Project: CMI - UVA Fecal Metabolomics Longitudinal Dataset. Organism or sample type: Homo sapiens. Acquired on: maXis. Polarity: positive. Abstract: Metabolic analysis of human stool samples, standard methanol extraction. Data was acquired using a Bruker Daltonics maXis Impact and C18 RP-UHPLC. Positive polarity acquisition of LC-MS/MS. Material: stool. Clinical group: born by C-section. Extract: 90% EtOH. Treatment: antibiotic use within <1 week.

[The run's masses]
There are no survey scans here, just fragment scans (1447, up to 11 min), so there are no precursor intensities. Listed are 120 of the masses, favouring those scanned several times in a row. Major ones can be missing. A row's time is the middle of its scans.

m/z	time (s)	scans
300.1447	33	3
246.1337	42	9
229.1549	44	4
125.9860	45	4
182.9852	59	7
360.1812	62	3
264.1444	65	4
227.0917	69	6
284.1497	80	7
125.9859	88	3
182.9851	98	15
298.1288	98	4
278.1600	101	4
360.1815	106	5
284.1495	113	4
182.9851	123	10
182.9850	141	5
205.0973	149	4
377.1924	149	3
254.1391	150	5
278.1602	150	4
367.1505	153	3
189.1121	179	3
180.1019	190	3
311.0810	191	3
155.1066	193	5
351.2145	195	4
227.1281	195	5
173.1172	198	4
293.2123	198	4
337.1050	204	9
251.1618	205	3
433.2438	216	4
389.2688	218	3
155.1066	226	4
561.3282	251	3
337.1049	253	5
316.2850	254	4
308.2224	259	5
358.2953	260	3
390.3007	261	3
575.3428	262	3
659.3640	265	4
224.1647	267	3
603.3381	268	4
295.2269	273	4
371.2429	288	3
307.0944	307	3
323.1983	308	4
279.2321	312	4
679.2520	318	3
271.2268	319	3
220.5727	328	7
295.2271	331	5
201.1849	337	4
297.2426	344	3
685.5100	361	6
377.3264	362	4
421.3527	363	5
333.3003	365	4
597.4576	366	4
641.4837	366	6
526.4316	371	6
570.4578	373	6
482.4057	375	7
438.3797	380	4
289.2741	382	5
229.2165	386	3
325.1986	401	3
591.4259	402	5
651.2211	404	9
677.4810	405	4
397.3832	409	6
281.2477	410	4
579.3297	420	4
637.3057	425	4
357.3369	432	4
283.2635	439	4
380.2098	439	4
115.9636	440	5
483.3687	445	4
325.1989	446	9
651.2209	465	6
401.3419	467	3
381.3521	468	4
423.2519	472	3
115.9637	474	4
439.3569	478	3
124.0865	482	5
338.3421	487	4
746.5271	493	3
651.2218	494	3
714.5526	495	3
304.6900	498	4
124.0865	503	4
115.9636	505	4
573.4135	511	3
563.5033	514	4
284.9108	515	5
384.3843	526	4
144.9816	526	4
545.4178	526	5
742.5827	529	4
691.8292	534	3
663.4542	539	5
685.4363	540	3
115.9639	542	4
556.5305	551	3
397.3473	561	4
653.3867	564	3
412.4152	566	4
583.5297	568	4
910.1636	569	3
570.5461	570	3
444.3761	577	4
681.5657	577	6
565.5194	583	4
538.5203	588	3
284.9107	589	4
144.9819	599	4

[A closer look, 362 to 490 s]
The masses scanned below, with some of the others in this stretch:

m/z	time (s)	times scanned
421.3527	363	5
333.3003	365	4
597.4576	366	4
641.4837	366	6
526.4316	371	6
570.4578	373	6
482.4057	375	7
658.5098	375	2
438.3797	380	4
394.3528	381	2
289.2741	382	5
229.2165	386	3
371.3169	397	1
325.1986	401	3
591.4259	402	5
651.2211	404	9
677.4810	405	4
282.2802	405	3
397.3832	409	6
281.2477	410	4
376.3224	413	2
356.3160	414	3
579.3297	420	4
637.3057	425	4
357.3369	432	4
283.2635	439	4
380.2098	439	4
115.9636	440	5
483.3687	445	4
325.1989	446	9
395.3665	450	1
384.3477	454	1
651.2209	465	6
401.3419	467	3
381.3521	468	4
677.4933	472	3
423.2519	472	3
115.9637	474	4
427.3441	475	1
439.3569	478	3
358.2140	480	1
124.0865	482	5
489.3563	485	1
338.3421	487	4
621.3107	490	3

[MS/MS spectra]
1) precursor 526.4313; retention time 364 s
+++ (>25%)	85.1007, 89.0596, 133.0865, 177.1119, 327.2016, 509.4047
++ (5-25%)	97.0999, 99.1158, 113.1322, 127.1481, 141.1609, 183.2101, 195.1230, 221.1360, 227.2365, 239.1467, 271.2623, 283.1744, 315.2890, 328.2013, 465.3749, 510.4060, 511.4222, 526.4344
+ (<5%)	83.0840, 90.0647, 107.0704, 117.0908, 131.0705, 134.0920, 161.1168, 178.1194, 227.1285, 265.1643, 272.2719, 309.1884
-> Likely formula C27H56O8 ([M+NH4]+, ion C27H60NO8+).
Assigned peaks:
  m/z 85.1007 C6H13+
  m/z 99.1158 C7H15+
  m/z 113.1322 C8H17+
  m/z 117.0908 C6H13O2+
  m/z 127.1481 C9H19+
  m/z 131.0705 C6H11O3+
  m/z 183.2101 C13H27+
  m/z 195.1230 C8H19O5+
  m/z 227.1285 C12H19O4+
  m/z 227.2365 C15H31O+
  m/z 265.1643 C12H25O6+
  m/z 271.2623 C17H35O2+
  m/z 283.1744 C12H27O7+
  m/z 327.2016 C14H31O8+
  m/z 509.4047 C27H57O8+ (loss of NH3)
  m/z 526.4344 precursor
Chance of each structure for C27H56O8 [M+NH4]+:
  CCCCCCCCCCCCCOCCOCCOCCOCCOCCOCCOCCO (0.23)
  CC(C)CCCCCCCCCCOCCOCCOCCOCCOCCOCCOCCO (0.16)
  something else (0.61)

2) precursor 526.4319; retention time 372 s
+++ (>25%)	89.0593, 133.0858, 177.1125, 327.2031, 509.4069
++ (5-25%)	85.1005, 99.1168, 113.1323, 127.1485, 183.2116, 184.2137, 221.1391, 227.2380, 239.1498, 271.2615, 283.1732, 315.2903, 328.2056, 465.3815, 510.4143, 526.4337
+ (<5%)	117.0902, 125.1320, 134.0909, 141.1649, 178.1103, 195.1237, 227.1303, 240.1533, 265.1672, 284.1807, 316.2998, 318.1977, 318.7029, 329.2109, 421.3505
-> Likely formula C27H56O8 ([M+NH4]+, ion C27H60NO8+).
Assigned peaks:
  m/z 85.1005 C6H13+
  m/z 99.1168 C7H15+
  m/z 113.1323 C8H17+
  m/z 117.0902 C6H13O2+
  m/z 127.1485 C9H19+
  m/z 526.4337 precursor
Chance of each structure for C27H56O8 [M+NH4]+:
  CCCCCCCCCCCCCOCCOCCOCCOCCOCCOCCOCCO (0.23)
  CC(C)CCCCCCCCCCOCCOCCOCCOCCOCCOCCOCCO (0.16)
  something else (0.61)

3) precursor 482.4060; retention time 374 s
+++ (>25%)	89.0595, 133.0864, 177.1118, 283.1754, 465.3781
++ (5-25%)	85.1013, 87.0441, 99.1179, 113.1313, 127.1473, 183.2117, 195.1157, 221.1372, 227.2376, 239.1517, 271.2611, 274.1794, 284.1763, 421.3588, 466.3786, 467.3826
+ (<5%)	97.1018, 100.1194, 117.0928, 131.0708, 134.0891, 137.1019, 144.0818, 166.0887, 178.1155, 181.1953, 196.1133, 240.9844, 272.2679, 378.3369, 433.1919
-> Likely formula C25H52O7 ([M+NH4]+, ion C25H56NO7+).
Assigned peaks:
  m/z 85.1013 C6H13+
  m/z 87.0441 C4H7O2+
  m/z 127.1473 C9H19+
  m/z 227.2376 C15H31O+
  m/z 283.1754 C12H27O7+
  m/z 465.3781 C25H53O7+ (loss of NH3)
Chance of each structure for C25H52O7 [M+NH4]+:
  CCCCCCCCCCCCCOCCOCCOCCOCCOCCOCCO (0.33)
  CC(C)CCCCCCCCCCOCCOCCOCCOCCOCCOCCO (0.15)
  something else (0.52)

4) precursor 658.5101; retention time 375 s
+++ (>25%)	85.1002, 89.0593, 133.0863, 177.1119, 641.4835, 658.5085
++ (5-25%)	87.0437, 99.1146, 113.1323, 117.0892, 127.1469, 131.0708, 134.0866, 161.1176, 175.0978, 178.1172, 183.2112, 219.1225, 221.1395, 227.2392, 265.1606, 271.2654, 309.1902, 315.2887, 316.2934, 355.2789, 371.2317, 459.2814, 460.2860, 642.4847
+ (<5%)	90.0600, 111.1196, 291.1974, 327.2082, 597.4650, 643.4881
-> Tentatively C13-Alcohol-10-ethoxylate, CCCCCCCCCCCCCOCCOCCOCCOCCOCCOCCOCCOCCOCCOCCO or a related isomer (C33H68O11, [M+NH4]+). Class: Organooxygen compounds.
Assigned peaks:
  m/z 85.1002 C6H13+
  m/z 87.0437 C4H7O2+
  m/z 89.0593 C4H9O2+
  m/z 113.1323 C8H17+
  m/z 131.0708 C6H11O3+
  m/z 133.0863 C6H13O3+
  m/z 161.1176 C8H17O3+
  m/z 177.1119 C8H17O4+
  m/z 183.2112 C13H27+
  m/z 219.1225 C10H19O5+
  m/z 309.1902 C14H29O7+
  m/z 315.2887 C19H39O3+
  m/z 641.4835 C33H69O11+ (loss of NH3)
  m/z 658.5085 precursor
Chance of each structure for C33H68O11 [M+NH4]+:
  C13-Alcohol-10-ethoxylate, CCCCCCCCCCCCCOCCOCCOCCOCCOCCOCCOCCOCCOCCOCCO (0.40)
  CC(C)CCCCCCCCCCOCCOCCOCCOCCOCCOCCOCCOCCOCCOCCO (0.07)
  something else (0.53)

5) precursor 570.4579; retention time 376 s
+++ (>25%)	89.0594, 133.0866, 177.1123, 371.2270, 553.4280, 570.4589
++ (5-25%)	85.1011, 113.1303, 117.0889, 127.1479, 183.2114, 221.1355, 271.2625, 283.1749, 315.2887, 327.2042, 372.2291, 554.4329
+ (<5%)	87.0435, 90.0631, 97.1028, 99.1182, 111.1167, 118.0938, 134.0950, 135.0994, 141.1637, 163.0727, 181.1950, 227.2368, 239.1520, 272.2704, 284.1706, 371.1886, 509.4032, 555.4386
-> Likely formula C29H60O9 ([M+NH4]+, ion C29H64NO9+).
Assigned peaks:
  m/z 85.1011 C6H13+
  m/z 89.0594 C4H9O2+
  m/z 127.1479 C9H19+
  m/z 133.0866 C6H13O3+
  m/z 141.1637 C10H21+
  m/z 177.1123 C8H17O4+
  m/z 183.2114 C13H27+
  m/z 227.2368 C15H31O+
  m/z 271.2625 C17H35O2+
  m/z 283.1749 C12H27O7+
  m/z 371.2270 C16H35O9+
  m/z 570.4589 precursor
Chance of each structure for C29H60O9 [M+NH4]+:
  CCCCCCCCCCCC(C)OCCOCCOCCOCCOCCOCCOCCOCCO (0.26)
  CCCCCCCCCCCCCOCCOCCOCCOCCOCCOCCOCCOCCO (0.14)
  CCCCCCCCCCC(CC)OCCOCCOCCOCCOCCOCCOCCOCCO (in silico) (0.04)
  CCCCCCC(CCCCCC)OCCOCCOCCOCCOCCOCCOCCOCCO (in silico) (0.03)
  something else (0.53)

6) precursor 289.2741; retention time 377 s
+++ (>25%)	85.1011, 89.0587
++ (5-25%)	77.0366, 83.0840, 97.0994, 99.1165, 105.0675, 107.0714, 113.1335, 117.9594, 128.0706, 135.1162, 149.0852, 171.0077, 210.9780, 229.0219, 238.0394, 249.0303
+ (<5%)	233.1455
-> Likely formula C17H36O3 ([M+H]+, ion C17H37O3+).
Assigned peaks:
  m/z 85.1011 C6H13+
  m/z 99.1165 C7H15+
  m/z 135.1162 C10H15+
Chance of each structure for C17H36O3 [M+H]+:
  2-(2-tridecoxyethoxy)ethanol, CCCCCCCCCCCCCOCCOCCO (0.34)
  1-[2-(2-hexoxyethoxy)ethoxy]heptane, CCCCCCCOCCOCCOCCCCCC (0.04)
  something else (0.62)

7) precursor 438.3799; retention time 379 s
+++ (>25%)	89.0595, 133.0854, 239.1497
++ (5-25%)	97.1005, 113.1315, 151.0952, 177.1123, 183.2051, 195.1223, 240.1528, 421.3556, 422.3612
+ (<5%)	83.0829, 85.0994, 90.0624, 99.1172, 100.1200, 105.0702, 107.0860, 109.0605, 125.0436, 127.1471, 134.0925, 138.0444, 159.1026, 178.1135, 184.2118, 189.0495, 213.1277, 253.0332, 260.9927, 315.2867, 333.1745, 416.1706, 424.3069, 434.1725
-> Likely formula C23H48O6 ([M+NH4]+, ion C23H52NO6+). Class: Organooxygen compounds.
Assigned peaks:
  m/z 97.1005 C7H13+
  m/z 113.1315 C8H17+
  m/z 195.1223 C8H19O5+

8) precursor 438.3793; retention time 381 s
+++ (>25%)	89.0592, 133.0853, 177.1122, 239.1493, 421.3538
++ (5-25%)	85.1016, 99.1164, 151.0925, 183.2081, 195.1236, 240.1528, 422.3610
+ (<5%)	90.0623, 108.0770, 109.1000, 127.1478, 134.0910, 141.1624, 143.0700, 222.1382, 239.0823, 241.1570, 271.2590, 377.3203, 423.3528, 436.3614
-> Likely formula C23H48O6 ([M+NH4]+, ion C23H52NO6+).
Assigned peaks:
  m/z 85.1016 C6H13+
  m/z 99.1164 C7H15+
  m/z 127.1478 C9H19+
  m/z 239.1493 C10H23O6+

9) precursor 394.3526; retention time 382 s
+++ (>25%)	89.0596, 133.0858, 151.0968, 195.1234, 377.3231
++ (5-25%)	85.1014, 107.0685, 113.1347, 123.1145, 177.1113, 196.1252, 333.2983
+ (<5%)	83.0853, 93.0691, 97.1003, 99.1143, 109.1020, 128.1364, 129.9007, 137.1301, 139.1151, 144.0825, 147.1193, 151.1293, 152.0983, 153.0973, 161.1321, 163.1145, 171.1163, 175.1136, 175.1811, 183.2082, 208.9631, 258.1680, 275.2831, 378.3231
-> Likely formula C21H44O5 ([M+NH4]+, ion C21H48NO5+).
Assigned peaks:
  m/z 85.1014 C6H13+
  m/z 93.0691 C7H9+
  m/z 97.1003 C7H13+
  m/z 151.0968 C6H15O4+
  m/z 161.1321 C12H17+
  m/z 195.1234 C8H19O5+
Chance of each structure for C21H44O5 [M+NH4]+:
  2-[2-[2-(2-tridecoxyethoxy)ethoxy]ethoxy]ethanol, CCCCCCCCCCCCCOCCOCCOCCOCCO (0.13)
  2-[2-[2-(2-tridecan-7-yloxyethoxy)ethoxy]ethoxy]ethanol, CCCCCCC(CCCCCC)OCCOCCOCCOCCO (0.06)
  CCCCCCCCCCCC(C)OCCOCCOCCOCCO (in silico) (0.04)
  something else (0.77)

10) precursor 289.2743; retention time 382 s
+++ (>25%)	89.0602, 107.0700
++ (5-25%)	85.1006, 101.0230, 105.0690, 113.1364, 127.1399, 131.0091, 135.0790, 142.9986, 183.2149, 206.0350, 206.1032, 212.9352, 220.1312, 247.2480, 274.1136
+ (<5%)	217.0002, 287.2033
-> Ion formula probably C17H37O3+. This scan alone may not settle the call.
Assigned peaks:
  m/z 85.1006 C6H13+
  m/z 107.0700 C4H11O3+

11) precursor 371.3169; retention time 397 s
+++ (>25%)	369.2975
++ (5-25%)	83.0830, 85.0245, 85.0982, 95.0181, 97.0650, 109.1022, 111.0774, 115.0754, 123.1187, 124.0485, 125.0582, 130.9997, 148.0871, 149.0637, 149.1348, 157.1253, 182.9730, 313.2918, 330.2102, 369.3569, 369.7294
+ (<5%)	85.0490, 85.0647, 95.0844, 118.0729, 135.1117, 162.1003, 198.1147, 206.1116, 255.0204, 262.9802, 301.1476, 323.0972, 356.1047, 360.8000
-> Ion formula probably C22H43O4+. This scan alone may not settle the call.

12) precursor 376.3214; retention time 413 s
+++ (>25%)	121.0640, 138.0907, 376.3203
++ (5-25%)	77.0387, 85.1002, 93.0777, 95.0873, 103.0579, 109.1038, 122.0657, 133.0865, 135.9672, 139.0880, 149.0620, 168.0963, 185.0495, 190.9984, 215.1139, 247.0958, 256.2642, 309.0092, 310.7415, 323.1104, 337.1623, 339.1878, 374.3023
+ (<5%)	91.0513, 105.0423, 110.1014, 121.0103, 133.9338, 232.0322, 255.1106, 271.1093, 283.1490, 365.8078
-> Tentatively N-[2-(4-hydroxyphenyl)ethyl]hexadecanamide, CCCCCCCCCCCCCCCC(=O)NCCc1ccc(O)cc1 or a related isomer (C24H41NO2, [M+H]+). Class: Phenols.
Assigned peaks:
  m/z 77.0387 C6H5+
  m/z 85.1002 C6H13+
  m/z 121.0640 C8H9O+
  m/z 138.0907 C8H12NO+
  m/z 256.2642 C16H34NO+
  m/z 376.3203 precursor

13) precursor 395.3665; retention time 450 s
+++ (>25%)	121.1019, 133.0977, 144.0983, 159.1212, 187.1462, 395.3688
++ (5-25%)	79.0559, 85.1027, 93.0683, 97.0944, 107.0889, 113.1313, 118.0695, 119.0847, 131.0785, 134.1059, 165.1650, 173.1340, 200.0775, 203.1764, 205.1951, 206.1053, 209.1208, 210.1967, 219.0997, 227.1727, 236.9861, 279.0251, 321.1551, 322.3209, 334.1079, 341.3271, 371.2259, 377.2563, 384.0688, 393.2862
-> Ion formula probably C29H47+. This scan alone may not settle the call. Some main peaks are unassigned, so the spectrum may be mixed.

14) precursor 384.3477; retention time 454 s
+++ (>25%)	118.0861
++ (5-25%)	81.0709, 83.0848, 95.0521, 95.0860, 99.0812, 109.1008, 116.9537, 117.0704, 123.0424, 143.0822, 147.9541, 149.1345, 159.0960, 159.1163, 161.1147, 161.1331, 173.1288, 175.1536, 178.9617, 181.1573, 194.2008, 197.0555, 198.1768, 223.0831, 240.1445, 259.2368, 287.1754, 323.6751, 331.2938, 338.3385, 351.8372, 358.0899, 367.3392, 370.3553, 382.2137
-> Tentatively N-Stearoyl valine, CCCCCCCCCCCCCCCCCC(=O)NC(C(=O)O)C(C)C or a related isomer (C23H45NO3, [M+H]+).
Assigned peaks:
  m/z 83.0848 C6H11+
  m/z 95.0860 C7H11+
  m/z 99.0812 C6H11O+
  m/z 109.1008 C8H13+
  m/z 117.0704 C9H9+
  m/z 118.0861 C5H12NO2+
  m/z 159.1163 C12H15+
  m/z 161.1331 C12H17+
Chance of each structure for C23H45NO3 [M+H]+:
  N-Stearoyl valine, CCCCCCCCCCCCCCCCCC(=O)NC(C(=O)O)C(C)C (0.20)
  2-(octadecanoylamino)pentanoic acid, CCCCCCCCCCCCCCCCCC(=O)NC(CCC)C(=O)O (0.06)
  something else (0.74)

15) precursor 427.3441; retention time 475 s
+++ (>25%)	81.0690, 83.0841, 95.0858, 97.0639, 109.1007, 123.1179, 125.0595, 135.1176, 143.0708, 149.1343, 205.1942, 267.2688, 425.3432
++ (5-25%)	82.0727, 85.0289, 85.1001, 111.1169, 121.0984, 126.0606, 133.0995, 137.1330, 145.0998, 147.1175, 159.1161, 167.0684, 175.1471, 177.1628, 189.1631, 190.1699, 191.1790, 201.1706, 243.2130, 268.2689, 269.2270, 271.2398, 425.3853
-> Fragments with one fitting formula: 125.0595 C7H9O2+, 111.1169 C8H15+, 109.1007 C8H13+, 95.0858 C7H11+.

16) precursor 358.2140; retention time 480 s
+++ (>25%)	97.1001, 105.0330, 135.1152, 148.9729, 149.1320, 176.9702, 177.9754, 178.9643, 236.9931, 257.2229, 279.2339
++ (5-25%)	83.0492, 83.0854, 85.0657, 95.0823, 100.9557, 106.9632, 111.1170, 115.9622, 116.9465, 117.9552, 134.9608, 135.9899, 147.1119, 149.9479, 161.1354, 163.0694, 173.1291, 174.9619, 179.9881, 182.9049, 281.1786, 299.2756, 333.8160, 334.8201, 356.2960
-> Fragments with one fitting formula: 149.1320 C11H17+, 111.1170 C8H15+, 105.0330 C7H5O+, 83.0854 C6H11+, 83.0492 C5H7O+. Often a marker: 105.0330 (benzoyl); isomers are possible.

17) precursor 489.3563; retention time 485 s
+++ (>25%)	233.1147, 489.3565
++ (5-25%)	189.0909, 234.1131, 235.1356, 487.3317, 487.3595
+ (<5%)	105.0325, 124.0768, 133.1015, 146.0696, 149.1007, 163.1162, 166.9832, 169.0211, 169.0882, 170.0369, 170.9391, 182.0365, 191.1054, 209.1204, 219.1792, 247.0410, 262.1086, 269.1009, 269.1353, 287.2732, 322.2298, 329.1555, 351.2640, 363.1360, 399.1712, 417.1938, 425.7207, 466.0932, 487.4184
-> Ion formula probably C30H49O5+. This scan alone may not settle the call. Some main peaks are unassigned, so the spectrum may be mixed.

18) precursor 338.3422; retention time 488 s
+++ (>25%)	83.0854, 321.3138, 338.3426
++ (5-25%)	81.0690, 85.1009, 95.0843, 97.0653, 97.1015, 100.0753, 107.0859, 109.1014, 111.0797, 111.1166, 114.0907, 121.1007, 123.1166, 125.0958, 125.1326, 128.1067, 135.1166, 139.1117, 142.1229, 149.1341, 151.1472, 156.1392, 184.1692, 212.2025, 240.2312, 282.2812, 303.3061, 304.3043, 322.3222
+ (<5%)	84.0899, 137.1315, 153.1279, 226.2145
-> Likely formula C22H43NO ([M+H]+, ion C22H44NO+). Class: Fatty Acyls.
Assigned peaks:
  m/z 81.0690 C6H9+
  m/z 83.0854 C6H11+
  m/z 85.1009 C6H13+
  m/z 97.0653 C6H9O+
  m/z 97.1015 C7H13+
  m/z 100.0753 C5H10NO+
  m/z 107.0859 C8H11+
  m/z 109.1014 C8H13+
  m/z 111.0797 C7H11O+
  m/z 111.1166 C8H15+
  m/z 114.0907 C6H12NO+
  m/z 121.1007 C9H13+
  m/z 123.1166 C9H15+
  m/z 125.0958 C8H13O+
  m/z 125.1326 C9H17+
  m/z 128.1067 C7H14NO+
  m/z 135.1166 C10H15+
  m/z 137.1315 C10H17+
  m/z 139.1117 C9H15O+
  m/z 142.1229 C8H16NO+
  m/z 151.1472 C11H19+
  m/z 153.1279 C10H17O+
  m/z 184.1692 C11H22NO+
  m/z 240.2312 C15H30NO+ (loss of C7H14)
  m/z 338.3426 precursor

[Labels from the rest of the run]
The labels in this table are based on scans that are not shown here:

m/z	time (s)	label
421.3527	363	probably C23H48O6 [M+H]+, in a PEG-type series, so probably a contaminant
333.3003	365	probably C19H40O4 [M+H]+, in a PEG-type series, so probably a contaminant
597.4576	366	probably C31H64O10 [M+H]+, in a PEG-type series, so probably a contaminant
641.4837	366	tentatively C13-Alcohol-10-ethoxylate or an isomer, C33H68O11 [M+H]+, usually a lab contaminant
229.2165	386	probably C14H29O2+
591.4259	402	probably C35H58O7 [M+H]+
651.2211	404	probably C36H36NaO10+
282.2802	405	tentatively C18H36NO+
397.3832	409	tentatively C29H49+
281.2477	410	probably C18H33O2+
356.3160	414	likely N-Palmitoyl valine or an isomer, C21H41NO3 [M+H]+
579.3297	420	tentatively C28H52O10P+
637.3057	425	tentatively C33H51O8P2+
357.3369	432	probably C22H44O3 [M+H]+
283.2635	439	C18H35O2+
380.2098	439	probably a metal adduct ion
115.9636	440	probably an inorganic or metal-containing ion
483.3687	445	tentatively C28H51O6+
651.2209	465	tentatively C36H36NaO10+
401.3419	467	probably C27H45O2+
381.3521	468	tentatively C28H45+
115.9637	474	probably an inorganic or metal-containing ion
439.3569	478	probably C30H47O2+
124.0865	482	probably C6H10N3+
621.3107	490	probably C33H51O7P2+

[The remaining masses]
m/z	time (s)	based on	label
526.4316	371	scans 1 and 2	probably C27H56O8 [M+NH4]+, in a PEG-type series, so probably a contaminant
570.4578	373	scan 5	probably C29H60O9 [M+NH4]+, in a PEG-type series, so probably a contaminant
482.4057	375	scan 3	probably C25H52O7 [M+NH4]+, in a PEG-type series, so probably a contaminant
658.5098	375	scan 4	tentatively C13-Alcohol-10-ethoxylate or an isomer, C33H68O11 [M+NH4]+, usually a lab contaminant
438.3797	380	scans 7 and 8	probably C23H48O6 [M+NH4]+, in a PEG-type series, so probably a contaminant
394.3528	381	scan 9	probably C21H44O5 [M+NH4]+, in a PEG-type series, so probably a contaminant
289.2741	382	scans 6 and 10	probably C17H36O3 [M+H]+, in a PEG-type series, so probably a contaminant
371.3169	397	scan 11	tentatively C22H43O4+
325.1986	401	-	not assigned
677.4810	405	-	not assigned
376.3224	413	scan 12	tentatively N-[2-(4-hydroxyphenyl)ethyl]hexadecanamide or an isomer, C24H41NO2 [M+H]+
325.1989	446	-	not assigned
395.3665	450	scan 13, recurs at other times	tentatively C29H47+ (the spectrum may be mixed) (perhaps background, or a peak's tail)
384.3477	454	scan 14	tentatively N-Stearoyl valine or an isomer, C23H45NO3 [M+H]+
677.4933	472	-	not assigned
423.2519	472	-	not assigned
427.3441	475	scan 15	not assigned
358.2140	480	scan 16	not assigned
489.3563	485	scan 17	tentatively C30H49O5+ (the spectrum may be mixed)
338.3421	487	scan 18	probably C22H43NO [M+H]+